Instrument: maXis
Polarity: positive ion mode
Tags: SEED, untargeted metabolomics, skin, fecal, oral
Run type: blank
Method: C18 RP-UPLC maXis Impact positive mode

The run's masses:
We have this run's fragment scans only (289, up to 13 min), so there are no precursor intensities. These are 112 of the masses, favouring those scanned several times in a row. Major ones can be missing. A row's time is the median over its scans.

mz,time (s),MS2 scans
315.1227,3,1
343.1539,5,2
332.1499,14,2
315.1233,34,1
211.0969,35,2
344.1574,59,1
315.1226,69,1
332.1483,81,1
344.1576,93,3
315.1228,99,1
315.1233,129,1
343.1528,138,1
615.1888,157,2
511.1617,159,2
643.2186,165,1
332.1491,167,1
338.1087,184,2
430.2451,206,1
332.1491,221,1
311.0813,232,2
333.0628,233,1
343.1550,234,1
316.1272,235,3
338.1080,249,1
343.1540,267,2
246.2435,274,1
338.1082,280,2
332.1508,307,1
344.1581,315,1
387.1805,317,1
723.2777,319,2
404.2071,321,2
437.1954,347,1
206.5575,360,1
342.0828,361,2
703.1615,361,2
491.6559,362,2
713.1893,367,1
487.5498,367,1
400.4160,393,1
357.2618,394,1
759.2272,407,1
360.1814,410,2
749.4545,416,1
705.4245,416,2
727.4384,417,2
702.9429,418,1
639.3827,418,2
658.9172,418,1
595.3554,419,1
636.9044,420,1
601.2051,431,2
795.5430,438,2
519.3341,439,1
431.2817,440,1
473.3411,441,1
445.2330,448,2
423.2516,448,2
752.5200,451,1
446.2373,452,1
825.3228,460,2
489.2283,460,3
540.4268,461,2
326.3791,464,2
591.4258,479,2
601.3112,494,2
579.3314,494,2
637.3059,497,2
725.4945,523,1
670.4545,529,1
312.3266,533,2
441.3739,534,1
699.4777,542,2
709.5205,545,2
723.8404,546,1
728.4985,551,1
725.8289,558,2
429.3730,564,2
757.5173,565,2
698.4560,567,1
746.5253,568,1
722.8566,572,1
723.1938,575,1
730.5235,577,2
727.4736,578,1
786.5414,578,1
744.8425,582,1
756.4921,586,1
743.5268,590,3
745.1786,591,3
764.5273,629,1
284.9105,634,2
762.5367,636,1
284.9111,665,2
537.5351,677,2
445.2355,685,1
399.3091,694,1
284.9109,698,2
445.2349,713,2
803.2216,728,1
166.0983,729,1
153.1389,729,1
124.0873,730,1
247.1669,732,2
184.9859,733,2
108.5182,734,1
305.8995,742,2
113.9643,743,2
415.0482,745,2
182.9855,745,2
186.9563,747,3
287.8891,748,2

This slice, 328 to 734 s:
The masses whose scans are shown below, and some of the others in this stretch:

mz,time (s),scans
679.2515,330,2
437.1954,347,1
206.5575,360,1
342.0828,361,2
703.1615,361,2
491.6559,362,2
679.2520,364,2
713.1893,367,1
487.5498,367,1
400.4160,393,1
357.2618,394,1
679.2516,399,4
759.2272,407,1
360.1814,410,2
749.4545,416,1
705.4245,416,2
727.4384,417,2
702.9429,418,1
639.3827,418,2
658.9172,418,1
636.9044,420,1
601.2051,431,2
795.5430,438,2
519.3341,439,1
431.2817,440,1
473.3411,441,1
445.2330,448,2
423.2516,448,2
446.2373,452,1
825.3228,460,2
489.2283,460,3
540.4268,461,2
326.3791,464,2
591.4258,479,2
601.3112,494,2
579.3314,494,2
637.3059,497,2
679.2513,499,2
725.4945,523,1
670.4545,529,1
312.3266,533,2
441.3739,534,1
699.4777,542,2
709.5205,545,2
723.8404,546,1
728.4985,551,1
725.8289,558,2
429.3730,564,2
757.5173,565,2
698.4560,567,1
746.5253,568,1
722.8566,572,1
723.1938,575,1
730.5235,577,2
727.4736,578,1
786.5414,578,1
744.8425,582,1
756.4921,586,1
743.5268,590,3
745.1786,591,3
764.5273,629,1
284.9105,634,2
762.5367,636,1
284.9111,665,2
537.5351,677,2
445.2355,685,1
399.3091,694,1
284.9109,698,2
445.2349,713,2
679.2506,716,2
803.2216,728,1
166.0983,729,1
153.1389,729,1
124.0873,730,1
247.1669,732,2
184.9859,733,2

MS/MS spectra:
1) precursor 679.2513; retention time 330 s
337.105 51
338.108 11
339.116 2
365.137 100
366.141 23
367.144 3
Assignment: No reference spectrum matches. Formula candidates: C38H40NaO10+ 0.19.

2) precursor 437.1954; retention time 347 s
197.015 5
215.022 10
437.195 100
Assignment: Tentative composition C24H30NaO6+. A better scan would help confirm this.

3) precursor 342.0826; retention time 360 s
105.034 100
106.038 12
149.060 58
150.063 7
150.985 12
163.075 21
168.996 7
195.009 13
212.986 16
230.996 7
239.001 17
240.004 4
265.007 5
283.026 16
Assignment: Probably not a sample metabolite as such: calcium adduct ion, CaC17H19N2OCl+. (p = 0.55)

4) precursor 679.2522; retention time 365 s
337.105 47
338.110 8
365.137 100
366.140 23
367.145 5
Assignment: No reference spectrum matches. Formula candidates: C40H39O10+ 0.16.

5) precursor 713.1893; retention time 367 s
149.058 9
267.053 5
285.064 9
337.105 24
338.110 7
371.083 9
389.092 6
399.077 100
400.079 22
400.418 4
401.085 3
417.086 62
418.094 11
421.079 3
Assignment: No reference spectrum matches. Formula candidates: C31H37O19+ 0.48.

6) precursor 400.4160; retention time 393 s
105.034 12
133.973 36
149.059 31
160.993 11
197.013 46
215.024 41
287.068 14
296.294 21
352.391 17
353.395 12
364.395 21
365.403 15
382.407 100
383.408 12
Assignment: Tentative composition C25H54NO2+.

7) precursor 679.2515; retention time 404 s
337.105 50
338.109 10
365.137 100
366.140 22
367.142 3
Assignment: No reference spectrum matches. Formula candidates: C40H39O10+ 0.12.

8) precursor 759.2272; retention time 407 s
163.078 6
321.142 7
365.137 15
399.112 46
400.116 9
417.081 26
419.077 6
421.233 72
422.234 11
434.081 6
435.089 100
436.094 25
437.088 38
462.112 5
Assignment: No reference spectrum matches. Formula candidates: C32H43N2O17S+ 0.10.

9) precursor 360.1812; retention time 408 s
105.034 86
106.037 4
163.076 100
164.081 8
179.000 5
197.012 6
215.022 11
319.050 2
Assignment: Tentatively Di(propylene glycol) dibenzoate, CC(COCC(C)OC(=O)c1ccccc1)OC(=O)c1ccccc1 (C20H22O5, [M+NH4]+). (p = 0.62). Class: Benzene and substituted derivatives.
Structure candidates for C20H22O5 [M+NH4]+, most likely first:
Di(propylene glycol) dibenzoate, CC(COCC(C)OC(=O)c1ccccc1)OC(=O)c1ccccc1, p=0.62
2-(2-benzoyloxypropoxy)propyl benzoate, CC(COC(=O)c1ccccc1)OCC(C)OC(=O)c1ccccc1, p=0.14
2-(1-benzoyloxypropan-2-yloxy)propyl benzoate, CC(COC(=O)c1ccccc1)OC(C)COC(=O)c1ccccc1, p=0.06
3-(3-benzoyloxypropoxy)propyl benzoate, O=C(OCCCOCCCOC(=O)c1ccccc1)c1ccccc1, p=0.04
none of these, p=0.14
Peaks:
105.034 C7H5O+
163.076 C10H11O2+

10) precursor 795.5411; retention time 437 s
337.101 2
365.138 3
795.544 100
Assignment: Tentative composition C39H80NaO14+. Another ion of the same compound would help confirm this.

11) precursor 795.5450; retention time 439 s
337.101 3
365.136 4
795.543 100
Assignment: Likely formula C39H80O14 ([M+Na]+, ion C39H80NaO14+). Another ion of the same compound would help confirm this. (p = 0.76)

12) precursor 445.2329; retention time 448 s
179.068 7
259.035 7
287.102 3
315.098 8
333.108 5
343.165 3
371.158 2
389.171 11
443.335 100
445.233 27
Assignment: Tentative composition C20H39NaO7P+. Some main peaks are unassigned, so the spectrum may be mixed.

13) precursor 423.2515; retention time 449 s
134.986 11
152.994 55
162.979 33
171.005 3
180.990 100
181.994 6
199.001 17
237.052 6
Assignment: Tentatively dibutyl 2-dibutoxyphosphorylbutanedioate, CCCCOC(=O)CC(C(=O)OCCCC)P(=O)(OCCCC)OCCCC (C20H39O7P, [M+H]+). A better scan would help confirm this. (p = 0.57).
Structure candidates for C20H39O7P [M+H]+, most likely first:
dibutyl 2-dibutoxyphosphorylbutanedioate, CCCCOC(=O)CC(C(=O)OCCCC)P(=O)(OCCCC)OCCCC, p=0.57
none of these, p=0.43
Peaks:
134.986 C3H4O4P+
152.994 C3H6O5P+
162.979 C4H4O5P+
180.990 C4H6O6P+
199.001 C4H8O7P+
237.052 C8H14O6P+

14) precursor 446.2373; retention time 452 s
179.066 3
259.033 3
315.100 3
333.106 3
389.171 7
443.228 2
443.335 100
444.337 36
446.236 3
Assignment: Tentative composition C20H39NaO7P+. The selected precursor is its M+1 isotope peak.

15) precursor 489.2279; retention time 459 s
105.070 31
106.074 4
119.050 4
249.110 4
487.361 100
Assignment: Tentative composition C30H33O6+. Another ion of the same compound would help confirm this. Some main peaks are unassigned, so the spectrum may be mixed.

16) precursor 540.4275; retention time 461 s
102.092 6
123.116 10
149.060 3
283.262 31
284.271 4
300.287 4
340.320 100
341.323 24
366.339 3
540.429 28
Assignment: Likely formula C31H57NO6 ([M+H]+, ion C31H58NO6+). (p = 0.81). Class: Fatty Acyls.
Structure candidates for C31H57NO6 [M+H]+, most likely first:
CCCCCCCCCCCCCCCC(=O)OCCN1C(C)(C)CC(OC(=O)CCC(=O)O)CC1(C)C (in silico), p=0.23
none of these, p=0.77
Peaks:
102.092 C5H12NO+
123.116 C9H15+
283.262 C18H35O2+
340.320 C21H42NO2+
540.429 C31H58NO6+ (precursor)

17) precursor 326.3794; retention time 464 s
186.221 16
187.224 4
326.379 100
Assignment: [M]+ of C22H48N: Didecyl-dimethylammonium, CCCCCCCCCC[N+](C)(C)CCCCCCCCCC, or an isomer much like it. (p = 0.96). Class: Organonitrogen compounds.
Peaks:
186.221 C12H28N+
326.379 C22H48N+ (precursor)

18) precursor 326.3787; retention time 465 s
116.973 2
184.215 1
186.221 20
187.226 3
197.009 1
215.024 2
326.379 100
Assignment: Likely Didecyl-dimethylammonium, CCCCCCCCCC[N+](C)(C)CCCCCCCCCC or a close isomer (C22H48N, [M]+). (p = 0.77). Class: Organonitrogen compounds. A better scan would help confirm this.
Structure candidates for C22H48N [M]+, most likely first:
Didecyl-dimethylammonium, CCCCCCCCCC[N+](C)(C)CCCCCCCCCC, p=0.43
none of these, p=0.57
Peaks:
186.221 C12H28N+
326.379 C22H48N+ (precursor)

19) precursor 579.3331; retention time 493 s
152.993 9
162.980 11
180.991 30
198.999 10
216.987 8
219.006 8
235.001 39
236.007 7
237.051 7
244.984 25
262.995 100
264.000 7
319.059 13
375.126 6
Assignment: Likely formula C28H51O10P ([M+H]+, ion C28H52O10P+). A better scan would help confirm this. (p = 0.77).
Structure candidates for C28H51O10P [M+H]+, most likely first:
CCCCOC(=O)CC(C(=O)OCCCC)P(=O)(OCCCC)C(CC(=O)OCCCC)C(=O)OCCCC (in silico), p=0.13
none of these, p=0.87
Peaks:
152.993 C3H6O5P+
162.980 C4H4O5P+
180.991 C4H6O6P+
198.999 C4H8O7P+
237.051 C8H14O6P+
244.984 C8H6O7P+

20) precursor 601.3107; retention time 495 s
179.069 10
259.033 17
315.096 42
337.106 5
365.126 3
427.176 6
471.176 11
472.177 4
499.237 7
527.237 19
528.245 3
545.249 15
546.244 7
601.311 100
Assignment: Comes out with scan 19, and together they fit one molecule, C28H51O10P, as [M+H]+ there and [M+Na]+ here. That would make the ion C28H51NaO10P+.
Peaks:
427.176 C17H32O10P+
471.176 C20H33NaO9P+
527.237 C24H41NaO9P+ (loss of C4H10O)
545.249 C24H43NaO10P+ (loss of C4H8)
601.311 C28H51NaO10P+ (precursor)

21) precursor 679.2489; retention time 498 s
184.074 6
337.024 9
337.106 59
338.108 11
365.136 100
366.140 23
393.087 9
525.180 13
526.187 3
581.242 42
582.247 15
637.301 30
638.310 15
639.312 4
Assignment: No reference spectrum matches. Formula candidates: C29H43O18+ 0.14.

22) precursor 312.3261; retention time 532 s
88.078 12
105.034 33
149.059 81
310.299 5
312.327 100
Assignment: The ion is C20H42NO+. A better scan would help confirm this.

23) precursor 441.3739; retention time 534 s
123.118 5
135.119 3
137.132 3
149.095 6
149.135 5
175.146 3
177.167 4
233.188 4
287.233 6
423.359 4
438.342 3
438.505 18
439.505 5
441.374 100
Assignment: Tentative composition C30H49O2+. A better scan would help confirm this.

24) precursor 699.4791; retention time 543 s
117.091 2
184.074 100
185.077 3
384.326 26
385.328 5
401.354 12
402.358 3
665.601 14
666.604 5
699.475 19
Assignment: A weak lead: PC 30:4, C38H68NO8P, [M+H]+. The selected precursor is its M+1 isotope peak. (p = 0.52)

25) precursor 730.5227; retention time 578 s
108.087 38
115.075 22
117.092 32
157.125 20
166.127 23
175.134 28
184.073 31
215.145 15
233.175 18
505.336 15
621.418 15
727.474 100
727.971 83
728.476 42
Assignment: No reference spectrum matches. No confident formula.

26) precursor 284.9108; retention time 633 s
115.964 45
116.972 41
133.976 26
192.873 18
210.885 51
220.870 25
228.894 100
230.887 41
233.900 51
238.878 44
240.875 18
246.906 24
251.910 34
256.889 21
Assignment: Likely inorganic or metal-containing ion. (p = 0.80)

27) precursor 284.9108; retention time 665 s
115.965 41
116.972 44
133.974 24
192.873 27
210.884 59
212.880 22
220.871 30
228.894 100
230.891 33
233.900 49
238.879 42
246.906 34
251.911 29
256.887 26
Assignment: Likely inorganic or metal-containing ion. (p = 0.80)

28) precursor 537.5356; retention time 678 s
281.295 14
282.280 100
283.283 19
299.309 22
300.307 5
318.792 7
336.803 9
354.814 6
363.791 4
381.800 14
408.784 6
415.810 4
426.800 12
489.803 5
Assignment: [M+H]+ of C34H68N2O2; a weak lead is N-[2-(hexadecanoylamino)ethyl]hexadecanamide, CCCCCCCCCCCCCCCC(=O)NCCNC(=O)CCCCCCCCCCCCCCC or something close to it. (p = 0.53). Class: Fatty Acyls. A better scan would help confirm this.
Peaks:
281.295 C18H37N2+
282.280 C18H36NO+
299.309 C18H39N2O+

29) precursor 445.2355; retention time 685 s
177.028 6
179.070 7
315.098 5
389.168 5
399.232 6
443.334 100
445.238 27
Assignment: Tentative composition C20H39NaO7P+. A better scan would help confirm this. Some main peaks are unassigned, so the spectrum may be mixed.

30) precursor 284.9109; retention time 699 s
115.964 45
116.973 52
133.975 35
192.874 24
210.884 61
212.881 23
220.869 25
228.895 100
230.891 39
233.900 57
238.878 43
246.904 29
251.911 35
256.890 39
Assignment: Likely inorganic or metal-containing ion. (p = 0.80)

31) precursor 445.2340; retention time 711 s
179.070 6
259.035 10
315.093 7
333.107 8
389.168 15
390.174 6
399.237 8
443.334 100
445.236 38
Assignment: Tentative composition C20H39NaO7P+. Some main peaks are unassigned, so the spectrum may be mixed.

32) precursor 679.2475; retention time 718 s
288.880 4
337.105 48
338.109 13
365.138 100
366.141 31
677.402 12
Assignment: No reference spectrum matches. Formula candidates: C29H43O18+ 0.29; C33H40N2NaO12+ 0.11.

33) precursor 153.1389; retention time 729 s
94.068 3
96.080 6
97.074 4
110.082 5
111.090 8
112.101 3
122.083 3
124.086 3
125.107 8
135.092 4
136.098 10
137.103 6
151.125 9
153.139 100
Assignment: The ion is C9H17N2+.

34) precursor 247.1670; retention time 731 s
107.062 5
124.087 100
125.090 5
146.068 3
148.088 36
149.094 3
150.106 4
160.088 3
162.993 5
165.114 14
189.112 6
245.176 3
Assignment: Tentative composition C12H19N6+. (p = 0.74).
Peaks:
107.062 C6H7N2+
124.087 C6H10N3+
148.088 C8H10N3+ (loss of C4H9N3)
165.114 C8H13N4+ (loss of C4H6N2)
189.112 C10H13N4+ (loss of C2H6N2)

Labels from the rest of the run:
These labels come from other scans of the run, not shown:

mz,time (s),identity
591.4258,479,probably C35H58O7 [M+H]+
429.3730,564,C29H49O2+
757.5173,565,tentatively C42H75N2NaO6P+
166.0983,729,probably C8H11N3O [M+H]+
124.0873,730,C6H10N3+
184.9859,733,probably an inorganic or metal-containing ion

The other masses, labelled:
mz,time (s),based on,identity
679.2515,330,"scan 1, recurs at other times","no label (perhaps background, or a peak's tail)"
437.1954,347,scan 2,tentatively C24H30NaO6+
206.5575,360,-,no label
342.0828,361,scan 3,probably a calcium adduct ion
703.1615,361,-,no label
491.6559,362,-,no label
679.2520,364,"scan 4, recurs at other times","no label (perhaps background, or a peak's tail)"
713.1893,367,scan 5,no label
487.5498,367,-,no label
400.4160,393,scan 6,tentatively C25H54NO2+
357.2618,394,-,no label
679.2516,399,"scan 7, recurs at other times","no label (perhaps background, or a peak's tail)"
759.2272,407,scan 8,no label
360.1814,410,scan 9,"tentatively Di(propylene glycol) dibenzoate, C20H22O5 [M+NH4]+, usually a lab contaminant"
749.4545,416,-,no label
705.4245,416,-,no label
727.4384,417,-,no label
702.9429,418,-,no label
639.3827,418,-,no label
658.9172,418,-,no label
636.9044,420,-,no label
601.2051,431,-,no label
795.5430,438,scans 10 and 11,probably C39H80O14 [M+Na]+
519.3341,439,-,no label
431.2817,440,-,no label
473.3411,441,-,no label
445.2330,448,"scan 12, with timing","probably [M+Na]+ of the molecule that gives 423.2516 (tentatively dibutyl 2-dibutoxyphosphorylbutanedioate), usually a lab contaminant"
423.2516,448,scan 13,"tentatively dibutyl 2-dibutoxyphosphorylbutanedioate, C20H39O7P [M+H]+, usually a lab contaminant"
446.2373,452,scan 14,perhaps an isotope peak of C20H39NaO7P+
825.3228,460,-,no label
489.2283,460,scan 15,tentatively C30H33O6+ (the spectrum may be mixed)
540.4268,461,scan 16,probably C31H57NO6 [M+H]+
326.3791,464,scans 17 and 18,"Didecyl-dimethylammonium or an isomer, C22H48N [M]+, usually a lab contaminant"
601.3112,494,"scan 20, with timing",probably [M+Na]+ of the molecule that gives 579.3314 (C28H51O10P)
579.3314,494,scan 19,probably C28H51O10P [M+H]+
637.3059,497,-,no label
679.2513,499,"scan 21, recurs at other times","no label (perhaps background, or a peak's tail)"
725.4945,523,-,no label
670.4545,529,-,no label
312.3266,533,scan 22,probably C20H42NO+
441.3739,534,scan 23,tentatively C30H49O2+
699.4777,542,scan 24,perhaps an isotope peak of C38H69NO8P+
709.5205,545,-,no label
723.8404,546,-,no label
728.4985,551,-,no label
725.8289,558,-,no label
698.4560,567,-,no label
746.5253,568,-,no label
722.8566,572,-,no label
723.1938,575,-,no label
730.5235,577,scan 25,no label
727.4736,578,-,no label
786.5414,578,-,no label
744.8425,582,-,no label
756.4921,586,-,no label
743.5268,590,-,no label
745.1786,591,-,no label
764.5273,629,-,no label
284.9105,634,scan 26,probably an inorganic or metal-containing ion
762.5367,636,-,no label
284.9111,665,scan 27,probably an inorganic or metal-containing ion
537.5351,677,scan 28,"tentatively N-[2-(hexadecanoylamino)ethyl]hexadecanamide or an isomer, C34H68N2O2 [M+H]+, usually a lab contaminant"
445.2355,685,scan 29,tentatively C20H39NaO7P+ (the spectrum may be mixed)
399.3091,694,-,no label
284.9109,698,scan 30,probably an inorganic or metal-containing ion
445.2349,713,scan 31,tentatively C20H39NaO7P+ (the spectrum may be mixed)
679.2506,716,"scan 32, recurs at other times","no label (perhaps background, or a peak's tail)"
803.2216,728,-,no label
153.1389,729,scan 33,probably C9H17N2+
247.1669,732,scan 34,tentatively C12H19N6+

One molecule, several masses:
- At 448 s, 2 masses probably come from one molecule, tentatively dibutyl 2-dibutoxyphosphorylbutanedioate (C20H39O7P), usually a lab contaminant: 423.2516 [M+H]+ and 445.2330 [M+Na]+.
- At 494 s, 2 masses probably come from one molecule, C28H51O10P: 579.3314 [M+H]+ and 601.3112 [M+Na]+.